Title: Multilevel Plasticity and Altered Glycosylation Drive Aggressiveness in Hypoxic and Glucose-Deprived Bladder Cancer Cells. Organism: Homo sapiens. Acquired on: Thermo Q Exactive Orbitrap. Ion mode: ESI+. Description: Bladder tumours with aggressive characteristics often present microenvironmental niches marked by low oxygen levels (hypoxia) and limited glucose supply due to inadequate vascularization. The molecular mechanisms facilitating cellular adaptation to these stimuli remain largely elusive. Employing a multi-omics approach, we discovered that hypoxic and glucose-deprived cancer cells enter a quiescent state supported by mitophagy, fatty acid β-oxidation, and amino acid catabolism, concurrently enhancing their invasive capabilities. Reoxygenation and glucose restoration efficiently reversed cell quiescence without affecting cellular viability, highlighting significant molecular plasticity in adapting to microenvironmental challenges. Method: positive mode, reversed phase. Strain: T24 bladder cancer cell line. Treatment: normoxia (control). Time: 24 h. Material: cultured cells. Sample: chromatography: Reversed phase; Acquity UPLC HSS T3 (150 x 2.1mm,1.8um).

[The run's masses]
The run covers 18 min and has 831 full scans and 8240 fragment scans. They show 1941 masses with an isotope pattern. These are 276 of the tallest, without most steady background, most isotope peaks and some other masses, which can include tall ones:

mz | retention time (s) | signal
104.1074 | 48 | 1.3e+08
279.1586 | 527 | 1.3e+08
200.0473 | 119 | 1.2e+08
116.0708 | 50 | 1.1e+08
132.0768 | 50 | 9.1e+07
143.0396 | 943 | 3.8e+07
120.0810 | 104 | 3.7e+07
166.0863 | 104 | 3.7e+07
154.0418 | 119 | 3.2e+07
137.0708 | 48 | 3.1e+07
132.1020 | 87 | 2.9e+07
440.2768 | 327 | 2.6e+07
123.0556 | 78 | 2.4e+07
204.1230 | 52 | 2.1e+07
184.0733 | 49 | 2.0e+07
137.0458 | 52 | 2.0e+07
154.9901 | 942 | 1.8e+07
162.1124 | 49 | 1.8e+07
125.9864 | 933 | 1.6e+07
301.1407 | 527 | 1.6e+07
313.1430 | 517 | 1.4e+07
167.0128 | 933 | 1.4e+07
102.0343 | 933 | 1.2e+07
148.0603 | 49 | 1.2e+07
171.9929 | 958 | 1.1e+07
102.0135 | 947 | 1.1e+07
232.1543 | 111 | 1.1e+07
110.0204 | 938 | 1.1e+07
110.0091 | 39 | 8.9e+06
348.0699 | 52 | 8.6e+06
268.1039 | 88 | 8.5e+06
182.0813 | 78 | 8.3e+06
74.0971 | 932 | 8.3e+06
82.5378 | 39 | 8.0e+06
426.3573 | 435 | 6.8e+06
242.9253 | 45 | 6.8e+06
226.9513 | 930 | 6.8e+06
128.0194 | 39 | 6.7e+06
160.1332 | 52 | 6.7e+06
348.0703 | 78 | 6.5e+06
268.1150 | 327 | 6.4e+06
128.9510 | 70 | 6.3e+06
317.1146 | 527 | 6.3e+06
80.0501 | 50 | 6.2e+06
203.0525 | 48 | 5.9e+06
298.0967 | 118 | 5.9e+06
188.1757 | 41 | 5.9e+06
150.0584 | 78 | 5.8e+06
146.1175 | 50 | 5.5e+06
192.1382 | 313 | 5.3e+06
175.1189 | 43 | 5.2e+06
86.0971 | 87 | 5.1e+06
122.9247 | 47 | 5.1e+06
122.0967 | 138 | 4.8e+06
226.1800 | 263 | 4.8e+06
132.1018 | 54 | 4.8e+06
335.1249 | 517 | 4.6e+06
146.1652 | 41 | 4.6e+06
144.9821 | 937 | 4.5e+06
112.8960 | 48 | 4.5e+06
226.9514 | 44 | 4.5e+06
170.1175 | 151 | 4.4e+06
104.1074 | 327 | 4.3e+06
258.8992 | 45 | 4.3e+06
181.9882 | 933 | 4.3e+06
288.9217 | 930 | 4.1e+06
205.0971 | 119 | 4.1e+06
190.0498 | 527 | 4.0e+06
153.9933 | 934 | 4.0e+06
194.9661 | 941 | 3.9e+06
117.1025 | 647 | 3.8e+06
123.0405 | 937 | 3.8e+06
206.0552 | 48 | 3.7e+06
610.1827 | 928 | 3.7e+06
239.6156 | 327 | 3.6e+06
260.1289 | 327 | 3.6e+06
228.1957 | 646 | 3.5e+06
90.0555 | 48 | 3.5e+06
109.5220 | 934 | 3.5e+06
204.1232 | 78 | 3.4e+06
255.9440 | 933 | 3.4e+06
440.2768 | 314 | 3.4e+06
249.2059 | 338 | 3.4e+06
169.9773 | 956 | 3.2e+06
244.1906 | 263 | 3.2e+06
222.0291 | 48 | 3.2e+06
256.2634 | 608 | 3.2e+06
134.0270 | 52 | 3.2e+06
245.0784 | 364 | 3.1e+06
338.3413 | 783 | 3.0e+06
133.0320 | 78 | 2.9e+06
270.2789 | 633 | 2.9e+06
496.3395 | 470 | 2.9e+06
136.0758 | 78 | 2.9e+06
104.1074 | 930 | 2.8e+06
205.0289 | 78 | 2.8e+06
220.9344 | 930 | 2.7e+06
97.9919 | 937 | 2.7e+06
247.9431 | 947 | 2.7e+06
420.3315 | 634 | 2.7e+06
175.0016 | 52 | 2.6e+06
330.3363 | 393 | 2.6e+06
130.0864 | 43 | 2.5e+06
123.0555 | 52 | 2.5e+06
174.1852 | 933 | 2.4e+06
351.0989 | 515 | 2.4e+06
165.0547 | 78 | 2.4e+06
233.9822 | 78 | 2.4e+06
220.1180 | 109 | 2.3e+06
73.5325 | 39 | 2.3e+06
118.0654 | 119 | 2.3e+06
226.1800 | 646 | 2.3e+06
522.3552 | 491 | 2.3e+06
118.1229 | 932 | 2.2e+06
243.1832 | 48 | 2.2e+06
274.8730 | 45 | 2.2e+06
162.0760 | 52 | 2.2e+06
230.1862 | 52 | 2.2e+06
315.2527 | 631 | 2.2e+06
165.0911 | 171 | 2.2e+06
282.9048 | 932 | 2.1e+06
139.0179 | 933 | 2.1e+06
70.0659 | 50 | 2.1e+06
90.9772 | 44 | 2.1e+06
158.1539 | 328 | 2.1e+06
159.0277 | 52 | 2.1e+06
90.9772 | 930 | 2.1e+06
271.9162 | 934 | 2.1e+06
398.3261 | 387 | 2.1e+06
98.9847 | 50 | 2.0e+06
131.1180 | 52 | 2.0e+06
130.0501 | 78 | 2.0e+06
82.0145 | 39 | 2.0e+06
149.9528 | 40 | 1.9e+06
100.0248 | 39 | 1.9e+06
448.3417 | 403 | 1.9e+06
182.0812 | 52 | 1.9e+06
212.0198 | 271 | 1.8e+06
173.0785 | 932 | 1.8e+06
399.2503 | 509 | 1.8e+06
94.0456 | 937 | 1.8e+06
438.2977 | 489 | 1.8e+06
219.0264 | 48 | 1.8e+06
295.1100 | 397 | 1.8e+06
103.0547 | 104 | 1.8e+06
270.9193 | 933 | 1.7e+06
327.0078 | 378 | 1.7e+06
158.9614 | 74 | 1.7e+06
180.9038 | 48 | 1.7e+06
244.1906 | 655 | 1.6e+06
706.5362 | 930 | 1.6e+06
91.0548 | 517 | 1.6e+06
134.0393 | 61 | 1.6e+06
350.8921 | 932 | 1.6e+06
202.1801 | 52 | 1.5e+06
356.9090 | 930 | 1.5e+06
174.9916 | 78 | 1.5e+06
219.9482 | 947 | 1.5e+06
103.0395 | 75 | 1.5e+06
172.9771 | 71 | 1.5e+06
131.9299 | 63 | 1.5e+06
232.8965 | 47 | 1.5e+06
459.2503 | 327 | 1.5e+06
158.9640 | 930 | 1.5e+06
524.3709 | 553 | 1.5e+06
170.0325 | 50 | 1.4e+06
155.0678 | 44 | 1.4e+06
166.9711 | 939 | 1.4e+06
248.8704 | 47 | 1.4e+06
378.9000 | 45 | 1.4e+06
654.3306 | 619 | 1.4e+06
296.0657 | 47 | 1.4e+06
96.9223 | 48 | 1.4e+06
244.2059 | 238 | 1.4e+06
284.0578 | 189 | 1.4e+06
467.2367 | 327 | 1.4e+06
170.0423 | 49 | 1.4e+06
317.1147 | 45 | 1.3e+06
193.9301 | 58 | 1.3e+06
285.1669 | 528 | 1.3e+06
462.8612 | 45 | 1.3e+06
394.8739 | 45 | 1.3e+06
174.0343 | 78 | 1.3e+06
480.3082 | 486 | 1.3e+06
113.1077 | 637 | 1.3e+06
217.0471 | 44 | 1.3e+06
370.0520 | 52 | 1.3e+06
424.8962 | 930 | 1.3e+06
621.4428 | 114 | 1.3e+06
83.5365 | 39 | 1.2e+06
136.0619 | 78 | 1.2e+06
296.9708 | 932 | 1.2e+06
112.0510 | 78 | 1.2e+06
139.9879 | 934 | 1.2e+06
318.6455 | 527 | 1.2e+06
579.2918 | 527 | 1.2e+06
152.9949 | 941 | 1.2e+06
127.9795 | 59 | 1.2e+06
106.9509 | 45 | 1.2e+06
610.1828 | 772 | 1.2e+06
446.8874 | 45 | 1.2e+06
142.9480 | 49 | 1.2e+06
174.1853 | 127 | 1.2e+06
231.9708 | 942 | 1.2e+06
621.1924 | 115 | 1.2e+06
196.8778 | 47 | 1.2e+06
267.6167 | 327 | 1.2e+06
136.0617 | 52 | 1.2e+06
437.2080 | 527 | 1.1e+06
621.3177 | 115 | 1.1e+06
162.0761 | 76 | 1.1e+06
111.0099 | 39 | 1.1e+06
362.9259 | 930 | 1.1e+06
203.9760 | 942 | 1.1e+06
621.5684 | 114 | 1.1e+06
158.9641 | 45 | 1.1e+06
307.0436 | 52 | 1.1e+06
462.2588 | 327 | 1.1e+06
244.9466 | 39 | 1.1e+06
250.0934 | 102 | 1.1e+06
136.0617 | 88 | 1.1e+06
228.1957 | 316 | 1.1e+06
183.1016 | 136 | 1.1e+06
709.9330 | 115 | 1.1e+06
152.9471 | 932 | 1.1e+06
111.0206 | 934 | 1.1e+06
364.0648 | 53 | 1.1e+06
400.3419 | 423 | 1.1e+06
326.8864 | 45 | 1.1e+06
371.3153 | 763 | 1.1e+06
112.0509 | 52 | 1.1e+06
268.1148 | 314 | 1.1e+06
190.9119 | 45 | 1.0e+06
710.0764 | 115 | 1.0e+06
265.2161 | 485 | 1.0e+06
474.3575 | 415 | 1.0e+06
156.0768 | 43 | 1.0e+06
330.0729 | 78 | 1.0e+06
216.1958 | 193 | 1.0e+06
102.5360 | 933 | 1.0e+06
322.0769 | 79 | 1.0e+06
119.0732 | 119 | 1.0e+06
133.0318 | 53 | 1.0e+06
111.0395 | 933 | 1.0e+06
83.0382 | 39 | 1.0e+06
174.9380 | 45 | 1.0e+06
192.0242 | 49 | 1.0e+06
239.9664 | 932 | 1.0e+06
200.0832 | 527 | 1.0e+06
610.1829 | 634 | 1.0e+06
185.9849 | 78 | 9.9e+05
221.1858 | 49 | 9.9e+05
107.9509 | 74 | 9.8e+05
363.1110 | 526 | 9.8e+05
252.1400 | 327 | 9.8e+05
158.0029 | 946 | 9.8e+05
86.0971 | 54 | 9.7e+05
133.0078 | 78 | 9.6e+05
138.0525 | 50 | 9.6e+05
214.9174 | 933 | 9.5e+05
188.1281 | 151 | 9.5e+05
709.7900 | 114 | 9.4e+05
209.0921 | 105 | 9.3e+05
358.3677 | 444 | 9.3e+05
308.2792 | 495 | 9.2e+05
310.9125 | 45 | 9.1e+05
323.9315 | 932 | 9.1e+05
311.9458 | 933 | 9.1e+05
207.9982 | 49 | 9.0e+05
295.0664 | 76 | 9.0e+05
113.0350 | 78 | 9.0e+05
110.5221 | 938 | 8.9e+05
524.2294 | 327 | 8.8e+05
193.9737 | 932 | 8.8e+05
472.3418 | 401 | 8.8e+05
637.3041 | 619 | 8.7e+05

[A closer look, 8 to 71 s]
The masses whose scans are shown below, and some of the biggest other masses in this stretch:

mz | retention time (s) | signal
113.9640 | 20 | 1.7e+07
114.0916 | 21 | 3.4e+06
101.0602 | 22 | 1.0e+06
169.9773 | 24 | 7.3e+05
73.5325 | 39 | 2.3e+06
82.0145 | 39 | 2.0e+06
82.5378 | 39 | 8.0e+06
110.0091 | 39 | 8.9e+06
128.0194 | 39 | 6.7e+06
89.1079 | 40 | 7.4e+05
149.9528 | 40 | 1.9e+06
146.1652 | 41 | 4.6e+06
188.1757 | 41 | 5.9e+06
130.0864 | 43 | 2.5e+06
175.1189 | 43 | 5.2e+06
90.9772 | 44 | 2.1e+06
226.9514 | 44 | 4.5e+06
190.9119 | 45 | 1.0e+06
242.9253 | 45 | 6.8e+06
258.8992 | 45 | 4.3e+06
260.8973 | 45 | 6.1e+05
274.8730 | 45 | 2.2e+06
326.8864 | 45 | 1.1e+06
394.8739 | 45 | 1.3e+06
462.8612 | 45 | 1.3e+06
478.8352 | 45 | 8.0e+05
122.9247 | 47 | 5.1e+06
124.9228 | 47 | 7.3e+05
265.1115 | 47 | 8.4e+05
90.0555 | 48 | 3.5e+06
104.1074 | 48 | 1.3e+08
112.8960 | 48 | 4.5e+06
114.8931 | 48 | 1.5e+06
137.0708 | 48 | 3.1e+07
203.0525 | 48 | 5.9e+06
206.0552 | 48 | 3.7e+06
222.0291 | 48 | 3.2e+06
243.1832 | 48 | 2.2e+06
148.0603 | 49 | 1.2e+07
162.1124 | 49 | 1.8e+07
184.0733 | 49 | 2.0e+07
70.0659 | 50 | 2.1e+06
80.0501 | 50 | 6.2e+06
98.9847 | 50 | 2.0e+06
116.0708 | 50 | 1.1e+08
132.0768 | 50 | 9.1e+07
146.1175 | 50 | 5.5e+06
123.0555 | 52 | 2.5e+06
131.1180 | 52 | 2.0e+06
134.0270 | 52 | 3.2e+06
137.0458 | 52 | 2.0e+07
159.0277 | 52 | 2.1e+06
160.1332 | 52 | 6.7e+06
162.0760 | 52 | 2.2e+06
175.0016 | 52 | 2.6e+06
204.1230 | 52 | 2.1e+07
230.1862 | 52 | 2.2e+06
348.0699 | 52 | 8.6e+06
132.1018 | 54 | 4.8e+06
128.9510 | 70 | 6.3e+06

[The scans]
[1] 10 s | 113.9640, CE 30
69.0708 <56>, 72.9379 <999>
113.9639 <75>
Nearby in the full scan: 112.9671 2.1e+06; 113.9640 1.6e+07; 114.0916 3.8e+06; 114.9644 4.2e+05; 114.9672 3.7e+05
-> Likely iron adduct ion: FeC2H4NO+. A better scan would help confirm this. Estimated probability 0.95.

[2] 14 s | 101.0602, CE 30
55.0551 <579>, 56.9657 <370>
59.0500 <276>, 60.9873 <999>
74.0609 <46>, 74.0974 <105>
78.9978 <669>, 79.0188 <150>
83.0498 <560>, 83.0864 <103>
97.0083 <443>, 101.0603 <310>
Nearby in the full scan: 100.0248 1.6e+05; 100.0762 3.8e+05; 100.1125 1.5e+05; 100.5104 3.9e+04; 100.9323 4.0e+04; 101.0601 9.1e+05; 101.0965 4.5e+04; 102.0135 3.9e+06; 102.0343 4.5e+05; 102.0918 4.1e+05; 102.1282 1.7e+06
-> Ion C5H9O2+, likely [M+H]+ of C5H8O2; structure open. Much of the strong signal is not assigned to this ion.

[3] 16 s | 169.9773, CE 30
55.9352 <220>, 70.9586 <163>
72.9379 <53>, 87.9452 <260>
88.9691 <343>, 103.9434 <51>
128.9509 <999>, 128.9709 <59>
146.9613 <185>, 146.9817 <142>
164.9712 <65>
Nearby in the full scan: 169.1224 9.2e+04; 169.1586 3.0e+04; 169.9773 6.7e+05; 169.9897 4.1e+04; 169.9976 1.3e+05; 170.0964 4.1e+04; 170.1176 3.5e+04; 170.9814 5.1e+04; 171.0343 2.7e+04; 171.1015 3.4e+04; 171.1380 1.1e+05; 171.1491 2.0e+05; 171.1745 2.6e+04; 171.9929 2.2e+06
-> Likely inorganic or metal-containing ion. Estimated probability 0.80.

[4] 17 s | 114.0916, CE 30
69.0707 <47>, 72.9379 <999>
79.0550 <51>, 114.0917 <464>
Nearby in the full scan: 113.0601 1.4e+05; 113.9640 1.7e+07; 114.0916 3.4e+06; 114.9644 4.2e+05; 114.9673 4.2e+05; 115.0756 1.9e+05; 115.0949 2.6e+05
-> Tentative composition C6H12NO+. Much of the strong signal is not assigned to this ion. The spectrum may be mixed.

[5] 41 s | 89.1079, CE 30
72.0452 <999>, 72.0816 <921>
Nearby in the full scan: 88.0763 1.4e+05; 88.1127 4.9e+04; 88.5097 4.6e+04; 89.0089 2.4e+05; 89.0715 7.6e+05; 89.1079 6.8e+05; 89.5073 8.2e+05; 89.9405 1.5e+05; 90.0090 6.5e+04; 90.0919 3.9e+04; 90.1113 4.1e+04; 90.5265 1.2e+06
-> Mass differences fit NH3 to 72.0816. Low-mass fragments fit 72.0816 C4H10N+. The spectrum may be mixed.

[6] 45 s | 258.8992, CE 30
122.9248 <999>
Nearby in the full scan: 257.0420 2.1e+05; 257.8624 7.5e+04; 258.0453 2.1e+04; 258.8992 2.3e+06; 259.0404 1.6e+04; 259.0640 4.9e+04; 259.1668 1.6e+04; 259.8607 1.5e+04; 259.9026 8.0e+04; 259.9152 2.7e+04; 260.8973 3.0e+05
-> Likely inorganic or metal-containing ion. Estimated probability 0.65.

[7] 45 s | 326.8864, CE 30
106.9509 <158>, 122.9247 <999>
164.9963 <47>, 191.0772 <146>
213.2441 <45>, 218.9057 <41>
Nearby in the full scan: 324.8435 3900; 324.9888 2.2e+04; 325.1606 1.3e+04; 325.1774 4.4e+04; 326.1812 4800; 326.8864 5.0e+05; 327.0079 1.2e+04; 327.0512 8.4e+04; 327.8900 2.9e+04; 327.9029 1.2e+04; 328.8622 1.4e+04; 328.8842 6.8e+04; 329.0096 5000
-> Likely inorganic or metal-containing ion. Estimated probability 0.80.

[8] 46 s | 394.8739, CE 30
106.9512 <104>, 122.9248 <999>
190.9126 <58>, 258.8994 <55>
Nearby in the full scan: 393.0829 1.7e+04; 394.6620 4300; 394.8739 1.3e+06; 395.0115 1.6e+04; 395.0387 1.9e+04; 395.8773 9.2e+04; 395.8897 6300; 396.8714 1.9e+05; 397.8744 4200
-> Likely inorganic or metal-containing ion. Estimated probability 0.80.

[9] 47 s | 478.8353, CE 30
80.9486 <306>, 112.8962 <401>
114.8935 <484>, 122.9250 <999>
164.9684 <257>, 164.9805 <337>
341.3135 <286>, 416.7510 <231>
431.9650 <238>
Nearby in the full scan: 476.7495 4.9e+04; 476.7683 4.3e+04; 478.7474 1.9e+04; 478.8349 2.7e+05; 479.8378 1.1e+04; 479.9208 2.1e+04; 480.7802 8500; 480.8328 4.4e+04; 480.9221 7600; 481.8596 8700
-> Likely inorganic or metal-containing ion. Estimated probability 0.65.

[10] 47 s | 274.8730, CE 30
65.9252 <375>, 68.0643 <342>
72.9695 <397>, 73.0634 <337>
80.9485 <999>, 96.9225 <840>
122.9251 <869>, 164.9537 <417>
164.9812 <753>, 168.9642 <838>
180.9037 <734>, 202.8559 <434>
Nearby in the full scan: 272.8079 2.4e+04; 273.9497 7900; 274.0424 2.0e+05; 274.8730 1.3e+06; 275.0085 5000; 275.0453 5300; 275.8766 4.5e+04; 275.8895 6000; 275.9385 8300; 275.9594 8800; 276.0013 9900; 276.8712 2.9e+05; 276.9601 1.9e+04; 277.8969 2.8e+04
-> Likely inorganic or metal-containing ion. Estimated probability 0.65.

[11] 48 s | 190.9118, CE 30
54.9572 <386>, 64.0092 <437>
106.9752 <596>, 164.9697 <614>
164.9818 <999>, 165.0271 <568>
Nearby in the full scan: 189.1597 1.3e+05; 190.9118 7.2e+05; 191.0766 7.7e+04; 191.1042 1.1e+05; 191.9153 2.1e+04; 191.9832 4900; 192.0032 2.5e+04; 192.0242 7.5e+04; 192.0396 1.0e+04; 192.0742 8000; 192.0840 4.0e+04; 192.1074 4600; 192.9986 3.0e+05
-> Likely inorganic or metal-containing ion. Estimated probability 0.65.

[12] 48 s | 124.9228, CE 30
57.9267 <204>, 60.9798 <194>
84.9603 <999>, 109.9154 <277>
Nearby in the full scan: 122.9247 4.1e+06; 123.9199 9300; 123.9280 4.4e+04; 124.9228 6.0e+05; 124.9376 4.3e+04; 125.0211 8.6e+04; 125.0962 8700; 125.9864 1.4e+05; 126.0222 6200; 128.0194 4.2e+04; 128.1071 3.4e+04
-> Likely inorganic or metal-containing ion. Estimated probability 0.65.

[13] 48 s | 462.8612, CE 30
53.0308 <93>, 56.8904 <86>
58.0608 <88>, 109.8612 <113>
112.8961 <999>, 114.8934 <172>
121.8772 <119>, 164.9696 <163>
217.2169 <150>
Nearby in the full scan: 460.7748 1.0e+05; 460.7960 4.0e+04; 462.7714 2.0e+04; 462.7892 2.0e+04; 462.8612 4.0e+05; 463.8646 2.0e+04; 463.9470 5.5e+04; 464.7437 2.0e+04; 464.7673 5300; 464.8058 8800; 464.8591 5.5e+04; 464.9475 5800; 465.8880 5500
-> Likely inorganic or metal-containing ion. Estimated probability 0.65.

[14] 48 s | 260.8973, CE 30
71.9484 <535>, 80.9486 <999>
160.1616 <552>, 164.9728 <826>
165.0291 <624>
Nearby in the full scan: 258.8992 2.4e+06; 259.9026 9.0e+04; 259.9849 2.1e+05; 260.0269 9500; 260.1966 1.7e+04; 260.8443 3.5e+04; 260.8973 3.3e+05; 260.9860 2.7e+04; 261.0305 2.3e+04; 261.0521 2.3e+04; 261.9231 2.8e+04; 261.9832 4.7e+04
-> Likely inorganic or metal-containing ion. Estimated probability 0.65.

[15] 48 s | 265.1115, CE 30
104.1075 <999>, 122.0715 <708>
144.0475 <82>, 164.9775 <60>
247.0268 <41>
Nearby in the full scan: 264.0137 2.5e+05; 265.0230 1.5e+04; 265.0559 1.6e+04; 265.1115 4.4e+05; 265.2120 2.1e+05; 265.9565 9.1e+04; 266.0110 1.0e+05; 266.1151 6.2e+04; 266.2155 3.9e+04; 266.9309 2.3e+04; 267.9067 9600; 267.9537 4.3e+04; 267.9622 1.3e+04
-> The ion is C12H17N4OS+.

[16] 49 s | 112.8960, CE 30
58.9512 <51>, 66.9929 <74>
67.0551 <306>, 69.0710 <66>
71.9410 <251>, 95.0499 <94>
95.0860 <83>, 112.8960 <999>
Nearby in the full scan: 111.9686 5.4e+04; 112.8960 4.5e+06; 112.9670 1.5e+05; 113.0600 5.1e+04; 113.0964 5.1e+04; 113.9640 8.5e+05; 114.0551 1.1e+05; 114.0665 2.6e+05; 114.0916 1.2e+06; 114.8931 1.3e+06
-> Unassigned.

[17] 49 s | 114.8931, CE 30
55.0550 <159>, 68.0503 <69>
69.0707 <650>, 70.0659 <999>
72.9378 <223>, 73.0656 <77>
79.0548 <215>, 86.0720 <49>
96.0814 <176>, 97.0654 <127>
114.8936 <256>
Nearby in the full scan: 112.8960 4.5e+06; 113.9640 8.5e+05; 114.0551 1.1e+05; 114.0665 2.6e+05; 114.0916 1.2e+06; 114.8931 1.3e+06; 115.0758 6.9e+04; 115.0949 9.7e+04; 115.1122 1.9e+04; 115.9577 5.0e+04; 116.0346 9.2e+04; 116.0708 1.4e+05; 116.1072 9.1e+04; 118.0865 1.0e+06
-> No confident match or formula.

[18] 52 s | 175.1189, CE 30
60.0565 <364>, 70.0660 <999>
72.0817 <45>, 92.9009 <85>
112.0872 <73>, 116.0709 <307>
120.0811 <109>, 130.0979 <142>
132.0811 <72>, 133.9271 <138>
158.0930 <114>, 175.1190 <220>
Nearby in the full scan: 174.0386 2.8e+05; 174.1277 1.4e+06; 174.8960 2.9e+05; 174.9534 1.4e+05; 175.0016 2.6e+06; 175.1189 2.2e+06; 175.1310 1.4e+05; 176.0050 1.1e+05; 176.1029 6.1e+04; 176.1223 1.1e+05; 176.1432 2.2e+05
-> Neutral formula C6H14N4O2 ([M+H]+); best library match Arginine, SMILES N=C(N)NCCCC(N)C(=O)O. Compound class: Carboxylic acids and derivatives.
Peak assignments: 70.0660 = C4H8N+ (loss of C2H7N3O2) | 72.0817 = C4H10N+ (loss of C2H5N3O2) | 112.0872 = C5H10N3+ (loss of CH5NO2) | 116.0709 = C5H10NO2+ from *CCCC(N)C(=O)O | 130.0979 = C5H12N3O+ (loss of CH3NO) | 158.0930 = C6H12N3O2+ (loss of NH3) | 175.1190 = C6H15N4O2+ (precursor)

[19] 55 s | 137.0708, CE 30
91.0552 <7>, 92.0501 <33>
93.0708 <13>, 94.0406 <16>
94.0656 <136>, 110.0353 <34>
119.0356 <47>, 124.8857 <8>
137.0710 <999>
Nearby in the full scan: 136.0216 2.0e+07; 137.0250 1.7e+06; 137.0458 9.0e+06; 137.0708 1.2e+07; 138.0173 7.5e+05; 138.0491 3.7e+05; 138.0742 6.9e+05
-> The ion is C7H9N2O+. Estimated probability 1.00.
Peak assignments: 92.0501 = C6H6N+ (loss of CH3NO) | 94.0656 = C6H8N+ (loss of HNCO) | 137.0710 = C7H9N2O+ (precursor)

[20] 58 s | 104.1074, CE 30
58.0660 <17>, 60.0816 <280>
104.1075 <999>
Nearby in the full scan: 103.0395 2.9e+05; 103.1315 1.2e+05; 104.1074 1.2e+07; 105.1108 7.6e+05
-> The ion is C5H14NO+. Estimated probability 1.00.
Peak assignments: 58.0660 = C3H8N+ (loss of C2H6O) | 60.0816 = C3H10N+ (loss of C2H4O) | 104.1075 = C5H14NO+ (precursor)

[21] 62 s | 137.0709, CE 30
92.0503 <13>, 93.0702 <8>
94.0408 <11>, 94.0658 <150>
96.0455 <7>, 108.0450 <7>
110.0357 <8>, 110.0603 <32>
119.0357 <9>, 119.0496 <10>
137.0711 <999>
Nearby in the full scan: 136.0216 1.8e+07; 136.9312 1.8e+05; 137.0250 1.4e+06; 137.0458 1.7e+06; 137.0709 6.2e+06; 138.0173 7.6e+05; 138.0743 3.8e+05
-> [M]+ of 1-Methylnicotinamide (C7H9N2O); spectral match. c1(C(=N)O)ccc[n+](C)c1. Belongs to Pyridines and derivatives.
Peak assignments: 92.0503 = C6H6N+ (loss of CH3NO) | 94.0658 = C6H8N+ (loss of HNCO) | 96.0455 = C5H6NO+ (loss of C2H3N) | 108.0450 = C6H6NO+ (loss of CH3N) | 110.0603 = C6H8NO+ (loss of HCN) | 137.0711 = C7H9N2O+ (precursor)

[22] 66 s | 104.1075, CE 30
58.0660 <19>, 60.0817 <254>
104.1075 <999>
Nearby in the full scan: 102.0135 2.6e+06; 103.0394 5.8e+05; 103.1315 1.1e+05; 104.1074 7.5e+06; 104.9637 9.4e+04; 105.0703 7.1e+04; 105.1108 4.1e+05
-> Best structure, with high confidence: Choline, C[N+](C)(C)CCO (C5H14NO, [M]+). Estimated probability 0.93. Likely class: Organonitrogen compounds.
Chance of each structure for C5H14NO [M]+: Choline, C[N+](C)(C)CCO: 93% | other: 7%
Peak assignments: 58.0660 = C3H8N+ dimethyliminium | 60.0817 = C3H10N+ protonated trimethylamine | 104.1075 = C5H14NO+ (precursor)

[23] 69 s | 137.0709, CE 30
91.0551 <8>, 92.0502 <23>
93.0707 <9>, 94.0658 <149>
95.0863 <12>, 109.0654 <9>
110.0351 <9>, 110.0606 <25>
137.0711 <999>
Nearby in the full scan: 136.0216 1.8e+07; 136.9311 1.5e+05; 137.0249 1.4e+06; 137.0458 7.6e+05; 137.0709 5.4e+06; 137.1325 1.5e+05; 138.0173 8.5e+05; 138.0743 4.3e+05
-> Likely 1-Methylnicotinamide, C[n+]1cccc(C(N)=O)c1 (C7H9N2O, [M]+). Estimated probability 0.85. Likely class: Pyridines and derivatives.
Chance of each structure for C7H9N2O [M]+: 1-Methylnicotinamide, C[n+]1cccc(C(N)=O)c1: 85% | other: 15%
Peak assignments: 92.0502 = C6H6N+ (loss of CH3NO) | 94.0658 = C6H8N+ (loss of HNCO) | 110.0606 = C6H8NO+ (loss of HCN) | 137.0711 = C7H9N2O+ (precursor)

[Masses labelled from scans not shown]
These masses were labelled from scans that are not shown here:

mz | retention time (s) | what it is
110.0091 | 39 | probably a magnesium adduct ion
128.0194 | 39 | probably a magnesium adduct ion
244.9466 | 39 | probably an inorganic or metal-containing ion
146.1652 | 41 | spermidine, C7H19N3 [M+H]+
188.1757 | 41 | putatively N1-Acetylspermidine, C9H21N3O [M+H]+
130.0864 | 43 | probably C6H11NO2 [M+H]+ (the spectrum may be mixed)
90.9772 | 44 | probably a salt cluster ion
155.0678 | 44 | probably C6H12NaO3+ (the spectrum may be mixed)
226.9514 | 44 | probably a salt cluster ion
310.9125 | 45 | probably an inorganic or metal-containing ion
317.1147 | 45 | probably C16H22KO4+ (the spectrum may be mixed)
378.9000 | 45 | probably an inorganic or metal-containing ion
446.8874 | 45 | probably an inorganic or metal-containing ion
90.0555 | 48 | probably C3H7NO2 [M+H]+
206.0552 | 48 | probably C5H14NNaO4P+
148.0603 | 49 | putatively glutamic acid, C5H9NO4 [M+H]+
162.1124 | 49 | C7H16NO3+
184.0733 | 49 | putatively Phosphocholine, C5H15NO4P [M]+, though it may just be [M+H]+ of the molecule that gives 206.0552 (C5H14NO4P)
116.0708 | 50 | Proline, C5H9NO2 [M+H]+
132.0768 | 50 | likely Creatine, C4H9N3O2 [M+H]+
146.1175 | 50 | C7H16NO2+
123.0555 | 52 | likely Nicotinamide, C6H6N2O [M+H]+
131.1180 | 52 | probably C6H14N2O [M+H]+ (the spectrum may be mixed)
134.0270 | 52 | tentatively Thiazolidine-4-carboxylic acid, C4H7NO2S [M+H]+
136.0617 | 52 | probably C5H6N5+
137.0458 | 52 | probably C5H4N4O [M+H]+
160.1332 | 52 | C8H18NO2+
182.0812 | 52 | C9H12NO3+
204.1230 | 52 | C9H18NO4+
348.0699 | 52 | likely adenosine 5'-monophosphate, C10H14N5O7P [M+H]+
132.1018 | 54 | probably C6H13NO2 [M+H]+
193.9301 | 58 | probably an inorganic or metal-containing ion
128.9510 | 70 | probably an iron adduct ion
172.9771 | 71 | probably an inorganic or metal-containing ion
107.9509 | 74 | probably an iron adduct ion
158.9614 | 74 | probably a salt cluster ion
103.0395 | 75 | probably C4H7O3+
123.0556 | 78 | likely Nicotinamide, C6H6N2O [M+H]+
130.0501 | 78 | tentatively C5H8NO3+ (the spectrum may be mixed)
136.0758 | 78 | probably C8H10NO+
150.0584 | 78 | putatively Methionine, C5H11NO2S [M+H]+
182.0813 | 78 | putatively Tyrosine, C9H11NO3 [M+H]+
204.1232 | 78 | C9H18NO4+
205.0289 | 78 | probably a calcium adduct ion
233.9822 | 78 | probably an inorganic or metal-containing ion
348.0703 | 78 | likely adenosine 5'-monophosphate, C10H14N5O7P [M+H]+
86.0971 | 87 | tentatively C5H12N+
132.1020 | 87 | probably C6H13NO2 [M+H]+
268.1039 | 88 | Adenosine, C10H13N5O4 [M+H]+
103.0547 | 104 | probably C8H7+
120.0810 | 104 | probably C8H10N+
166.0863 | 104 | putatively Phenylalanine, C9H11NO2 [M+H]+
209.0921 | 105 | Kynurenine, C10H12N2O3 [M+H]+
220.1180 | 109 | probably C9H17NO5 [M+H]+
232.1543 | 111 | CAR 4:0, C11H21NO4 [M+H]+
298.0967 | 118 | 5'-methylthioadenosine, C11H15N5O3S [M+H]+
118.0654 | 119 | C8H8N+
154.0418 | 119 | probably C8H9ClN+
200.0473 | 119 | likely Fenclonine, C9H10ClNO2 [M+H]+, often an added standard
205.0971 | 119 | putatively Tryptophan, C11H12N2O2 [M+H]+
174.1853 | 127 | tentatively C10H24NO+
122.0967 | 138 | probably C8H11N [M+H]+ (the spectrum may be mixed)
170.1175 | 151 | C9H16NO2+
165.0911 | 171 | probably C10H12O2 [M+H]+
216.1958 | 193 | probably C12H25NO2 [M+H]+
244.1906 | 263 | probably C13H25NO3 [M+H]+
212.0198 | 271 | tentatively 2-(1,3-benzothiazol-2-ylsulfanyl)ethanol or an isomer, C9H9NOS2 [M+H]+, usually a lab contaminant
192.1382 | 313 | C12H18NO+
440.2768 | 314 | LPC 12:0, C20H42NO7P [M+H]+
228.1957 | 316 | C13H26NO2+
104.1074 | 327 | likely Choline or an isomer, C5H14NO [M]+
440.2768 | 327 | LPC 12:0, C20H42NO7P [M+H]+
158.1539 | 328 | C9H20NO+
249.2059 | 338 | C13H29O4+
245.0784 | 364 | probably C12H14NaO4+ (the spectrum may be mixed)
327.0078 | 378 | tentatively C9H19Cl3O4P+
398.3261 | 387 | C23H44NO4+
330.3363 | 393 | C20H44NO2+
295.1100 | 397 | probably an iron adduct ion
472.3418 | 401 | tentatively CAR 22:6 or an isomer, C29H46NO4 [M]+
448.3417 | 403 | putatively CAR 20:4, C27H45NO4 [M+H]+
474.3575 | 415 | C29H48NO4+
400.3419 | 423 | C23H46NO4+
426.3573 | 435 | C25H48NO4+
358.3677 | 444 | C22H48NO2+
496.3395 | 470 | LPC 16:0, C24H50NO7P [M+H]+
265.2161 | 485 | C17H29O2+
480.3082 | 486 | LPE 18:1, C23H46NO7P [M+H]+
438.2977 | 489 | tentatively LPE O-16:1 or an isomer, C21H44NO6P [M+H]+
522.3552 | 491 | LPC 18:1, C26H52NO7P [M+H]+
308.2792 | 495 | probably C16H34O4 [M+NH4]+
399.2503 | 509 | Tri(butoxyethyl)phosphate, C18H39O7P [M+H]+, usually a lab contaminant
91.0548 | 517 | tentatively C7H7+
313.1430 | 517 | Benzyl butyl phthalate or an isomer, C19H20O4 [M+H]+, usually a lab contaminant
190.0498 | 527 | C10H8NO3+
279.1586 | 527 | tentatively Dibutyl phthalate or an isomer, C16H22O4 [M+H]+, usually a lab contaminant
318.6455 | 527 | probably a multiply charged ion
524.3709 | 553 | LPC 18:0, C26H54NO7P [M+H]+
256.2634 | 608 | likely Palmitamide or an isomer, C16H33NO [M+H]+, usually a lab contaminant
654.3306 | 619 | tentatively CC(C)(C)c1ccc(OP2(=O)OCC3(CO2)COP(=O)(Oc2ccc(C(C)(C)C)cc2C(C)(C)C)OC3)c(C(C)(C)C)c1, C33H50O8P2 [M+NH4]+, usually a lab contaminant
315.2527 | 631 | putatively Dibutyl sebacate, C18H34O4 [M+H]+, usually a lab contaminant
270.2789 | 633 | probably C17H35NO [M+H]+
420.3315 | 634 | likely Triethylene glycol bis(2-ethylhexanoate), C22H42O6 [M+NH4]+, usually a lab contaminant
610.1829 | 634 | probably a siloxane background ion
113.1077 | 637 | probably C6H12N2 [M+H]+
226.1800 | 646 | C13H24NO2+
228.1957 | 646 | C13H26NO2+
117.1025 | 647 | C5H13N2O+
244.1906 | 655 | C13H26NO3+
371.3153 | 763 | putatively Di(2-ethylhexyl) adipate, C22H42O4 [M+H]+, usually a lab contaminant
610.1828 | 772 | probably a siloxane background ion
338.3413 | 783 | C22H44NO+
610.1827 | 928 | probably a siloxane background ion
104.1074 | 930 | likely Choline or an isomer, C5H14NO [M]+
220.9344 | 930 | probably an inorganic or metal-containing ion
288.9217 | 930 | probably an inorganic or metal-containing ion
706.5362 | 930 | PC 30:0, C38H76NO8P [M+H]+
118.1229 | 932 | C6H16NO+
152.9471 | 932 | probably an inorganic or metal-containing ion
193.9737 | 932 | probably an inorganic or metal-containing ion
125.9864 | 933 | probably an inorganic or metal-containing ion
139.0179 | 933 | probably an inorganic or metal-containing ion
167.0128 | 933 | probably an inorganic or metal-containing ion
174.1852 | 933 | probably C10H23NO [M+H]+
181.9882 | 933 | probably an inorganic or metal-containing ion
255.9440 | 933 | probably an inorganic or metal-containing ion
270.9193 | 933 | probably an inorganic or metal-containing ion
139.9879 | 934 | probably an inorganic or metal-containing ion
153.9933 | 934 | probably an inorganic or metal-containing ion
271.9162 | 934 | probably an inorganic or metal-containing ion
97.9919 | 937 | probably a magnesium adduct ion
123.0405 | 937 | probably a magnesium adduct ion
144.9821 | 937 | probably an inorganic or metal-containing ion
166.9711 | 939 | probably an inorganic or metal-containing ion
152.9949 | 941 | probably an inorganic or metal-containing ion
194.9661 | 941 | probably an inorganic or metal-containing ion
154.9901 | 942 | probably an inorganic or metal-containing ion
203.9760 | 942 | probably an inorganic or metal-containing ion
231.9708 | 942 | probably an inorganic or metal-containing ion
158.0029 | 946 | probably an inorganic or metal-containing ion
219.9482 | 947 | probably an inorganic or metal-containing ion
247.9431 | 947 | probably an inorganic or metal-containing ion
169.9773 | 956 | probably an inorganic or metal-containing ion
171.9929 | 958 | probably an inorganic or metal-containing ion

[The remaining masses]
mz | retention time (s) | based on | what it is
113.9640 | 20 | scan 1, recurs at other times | probably an iron adduct ion (perhaps background, or a peak's tail)
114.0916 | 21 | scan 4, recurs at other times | tentatively C6H12NO+ (the spectrum may be mixed) (perhaps background, or a peak's tail)
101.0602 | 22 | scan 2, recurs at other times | probably C5H8O2 [M+H]+ (the spectrum may be mixed) (perhaps background, or a peak's tail)
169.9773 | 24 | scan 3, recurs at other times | probably an inorganic or metal-containing ion (perhaps background, or a peak's tail)
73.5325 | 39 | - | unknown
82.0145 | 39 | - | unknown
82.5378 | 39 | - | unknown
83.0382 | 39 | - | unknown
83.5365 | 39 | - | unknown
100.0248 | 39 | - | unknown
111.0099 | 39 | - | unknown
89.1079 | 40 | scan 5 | unknown
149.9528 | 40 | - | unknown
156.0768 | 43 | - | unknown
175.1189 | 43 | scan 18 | putatively Arginine, C6H14N4O2 [M+H]+
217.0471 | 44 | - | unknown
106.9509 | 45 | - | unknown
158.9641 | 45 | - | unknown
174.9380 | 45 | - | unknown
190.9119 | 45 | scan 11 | probably an inorganic or metal-containing ion
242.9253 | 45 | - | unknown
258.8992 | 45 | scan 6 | probably an inorganic or metal-containing ion
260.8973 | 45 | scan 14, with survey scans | probably an isotope peak of 258.8992
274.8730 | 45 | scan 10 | probably an inorganic or metal-containing ion
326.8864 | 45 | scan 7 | probably an inorganic or metal-containing ion
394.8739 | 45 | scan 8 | probably an inorganic or metal-containing ion
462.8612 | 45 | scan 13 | probably an inorganic or metal-containing ion
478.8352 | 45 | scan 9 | probably an inorganic or metal-containing ion
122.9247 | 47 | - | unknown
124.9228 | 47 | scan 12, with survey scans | probably an isotope peak of 122.9247
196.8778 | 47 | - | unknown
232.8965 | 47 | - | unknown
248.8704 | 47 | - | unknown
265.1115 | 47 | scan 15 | probably C12H17N4OS+
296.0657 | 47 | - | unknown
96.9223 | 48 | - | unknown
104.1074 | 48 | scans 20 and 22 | Choline, C5H14NO [M]+
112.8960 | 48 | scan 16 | unknown
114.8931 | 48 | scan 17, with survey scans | probably an isotope peak of 112.8960
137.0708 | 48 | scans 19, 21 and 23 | putatively 1-Methylnicotinamide, C7H9N2O [M]+
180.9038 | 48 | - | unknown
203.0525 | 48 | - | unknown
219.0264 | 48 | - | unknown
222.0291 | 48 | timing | probably [M+K]+ of the molecule that gives 206.0552 (C5H14NO4P)
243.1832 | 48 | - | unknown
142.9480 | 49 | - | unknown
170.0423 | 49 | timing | probably [M+Na]+ of the molecule that gives 148.0603 (putatively glutamic acid)
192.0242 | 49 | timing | probably [M+2Na-H]+ of the molecule that gives 148.0603 (putatively glutamic acid)
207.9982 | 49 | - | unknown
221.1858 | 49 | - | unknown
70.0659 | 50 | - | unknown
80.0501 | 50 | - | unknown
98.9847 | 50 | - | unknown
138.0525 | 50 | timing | probably [M+Na]+ of the molecule that gives 116.0708 (Proline)
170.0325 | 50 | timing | probably [M+K]+ of the molecule that gives 132.0768 (likely Creatine)
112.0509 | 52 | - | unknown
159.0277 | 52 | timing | probably [M+Na]+ of the molecule that gives 137.0458 (C5H4N4O)
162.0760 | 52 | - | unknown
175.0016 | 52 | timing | probably [M+K]+ of the molecule that gives 137.0458 (C5H4N4O)
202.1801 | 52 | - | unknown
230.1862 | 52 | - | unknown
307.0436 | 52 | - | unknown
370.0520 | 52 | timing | probably [M+Na]+ of the molecule that gives 348.0699 (likely adenosine 5'-monophosphate)
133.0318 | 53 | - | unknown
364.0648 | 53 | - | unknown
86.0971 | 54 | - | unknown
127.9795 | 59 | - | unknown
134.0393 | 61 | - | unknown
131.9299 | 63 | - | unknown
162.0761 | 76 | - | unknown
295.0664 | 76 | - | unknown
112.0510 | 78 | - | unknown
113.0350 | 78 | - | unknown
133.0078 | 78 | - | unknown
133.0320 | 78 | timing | probably [M+H-NH3]+ of the molecule that gives 150.0584 (putatively Methionine)
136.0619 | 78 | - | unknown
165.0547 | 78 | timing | probably [M+H-NH3]+ of the molecule that gives 182.0813 (putatively Tyrosine)
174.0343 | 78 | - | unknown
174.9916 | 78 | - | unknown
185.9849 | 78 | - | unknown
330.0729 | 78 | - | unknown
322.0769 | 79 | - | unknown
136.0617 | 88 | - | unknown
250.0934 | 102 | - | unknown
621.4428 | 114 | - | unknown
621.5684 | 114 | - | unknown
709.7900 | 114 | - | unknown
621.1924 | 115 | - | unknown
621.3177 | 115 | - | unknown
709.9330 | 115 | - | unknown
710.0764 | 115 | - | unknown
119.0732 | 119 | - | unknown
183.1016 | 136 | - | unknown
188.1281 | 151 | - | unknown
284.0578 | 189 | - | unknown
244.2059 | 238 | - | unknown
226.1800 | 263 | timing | probably [M+H-H2O]+ of the molecule that gives 244.1906 (C13H25NO3)
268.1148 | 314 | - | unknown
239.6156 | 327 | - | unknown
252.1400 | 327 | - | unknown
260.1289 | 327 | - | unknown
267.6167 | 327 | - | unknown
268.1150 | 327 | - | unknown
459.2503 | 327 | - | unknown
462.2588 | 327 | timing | probably [M+Na]+ of the molecule that gives 440.2768 (LPC 12:0)
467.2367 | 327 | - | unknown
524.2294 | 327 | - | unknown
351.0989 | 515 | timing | probably [M+K]+ of the molecule that gives 313.1430 (Benzyl butyl phthalate or an isomer), usually a lab contaminant
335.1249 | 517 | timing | probably [M+Na]+ of the molecule that gives 313.1430 (Benzyl butyl phthalate or an isomer), usually a lab contaminant
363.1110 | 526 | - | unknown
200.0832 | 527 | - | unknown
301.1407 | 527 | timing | probably [M+Na]+ of the molecule that gives 279.1586 (tentatively Dibutyl phthalate or an isomer), usually a lab contaminant
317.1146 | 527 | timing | probably [M+K]+ of the molecule that gives 279.1586 (tentatively Dibutyl phthalate or an isomer), usually a lab contaminant
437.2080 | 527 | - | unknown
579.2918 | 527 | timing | probably [2M+Na]+ of the molecule that gives 279.1586 (tentatively Dibutyl phthalate or an isomer), usually a lab contaminant
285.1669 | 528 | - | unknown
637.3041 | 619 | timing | probably [M+H]+ of the molecule that gives 654.3306 (C33H50O8P2), usually a lab contaminant
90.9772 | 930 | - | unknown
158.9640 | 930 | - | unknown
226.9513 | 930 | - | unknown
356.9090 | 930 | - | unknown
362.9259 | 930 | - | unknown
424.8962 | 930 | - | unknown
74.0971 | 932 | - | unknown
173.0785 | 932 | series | probably a PEG-type polymer or detergent, one of a series with steps of C2H4O
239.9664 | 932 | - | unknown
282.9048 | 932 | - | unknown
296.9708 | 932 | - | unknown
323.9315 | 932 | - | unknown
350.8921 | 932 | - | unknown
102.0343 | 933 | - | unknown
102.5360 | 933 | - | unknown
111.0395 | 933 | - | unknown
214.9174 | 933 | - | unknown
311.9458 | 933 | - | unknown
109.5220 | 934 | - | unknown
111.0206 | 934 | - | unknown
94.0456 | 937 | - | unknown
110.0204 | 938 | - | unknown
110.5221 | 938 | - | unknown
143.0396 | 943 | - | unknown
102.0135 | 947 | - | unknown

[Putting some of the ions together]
- At 48 s, 2 masses probably come from one molecule, C5H14NO4P: 206.0552 [M+Na]+ and 222.0291 [M+K]+.
- At 49 s, 3 masses probably come from one molecule, putatively glutamic acid (C5H9NO4): 148.0603 [M+H]+, 170.0423 [M+Na]+ and 192.0242 [M+2Na-H]+.
- At 50 s, 2 masses probably come from one molecule, Proline (C5H9NO2): 116.0708 [M+H]+ and 138.0525 [M+Na]+.
- At 50 s, 2 masses probably come from one molecule, likely Creatine (C4H9N3O2): 132.0768 [M+H]+ and 170.0325 [M+K]+.
- At 52 s, 2 masses probably come from one molecule, likely adenosine 5'-monophosphate (C10H14N5O7P): 348.0699 [M+H]+ and 370.0520 [M+Na]+.
- At 52 s, 3 masses probably come from one molecule, C5H4N4O: 137.0458 [M+H]+, 159.0277 [M+Na]+ and 175.0016 [M+K]+.
- At 78 s, 2 masses probably come from one molecule, putatively Tyrosine (C9H11NO3): 182.0813 [M+H]+ and 165.0547 [M+H-NH3]+.
- At 78 s, 2 masses probably come from one molecule, putatively Methionine (C5H11NO2S): 150.0584 [M+H]+ and 133.0320 [M+H-NH3]+.
- At 263 s, 2 masses probably come from one molecule, C13H25NO3: 244.1906 [M+H]+ and 226.1800 [M+H-H2O]+.
- At 327 s, 2 masses probably come from one molecule, LPC 12:0 (C20H42NO7P): 440.2768 [M+H]+ and 462.2588 [M+Na]+.
- At 517 s, 3 masses probably come from one molecule, Benzyl butyl phthalate or an isomer (C19H20O4), usually a lab contaminant: 313.1430 [M+H]+, 335.1249 [M+Na]+ and 351.0989 [M+K]+.
- At 527 s, 4 masses probably come from one molecule, tentatively Dibutyl phthalate or an isomer (C16H22O4), usually a lab contaminant: 279.1586 [M+H]+, 301.1407 [M+Na]+, 317.1146 [M+K]+ and 579.2918 [2M+Na]+.
- At 619 s, 2 masses probably come from one molecule, tentatively CC(C)(C)c1ccc(OP2(=O)OCC3(CO2)COP(=O)(Oc2ccc(C(C)(C)C)cc2C(C)(C)C)OC3)c(C(C)(C)C)c1 (C33H50O8P2), usually a lab contaminant: 654.3306 [M+NH4]+ and 637.3041 [M+H]+.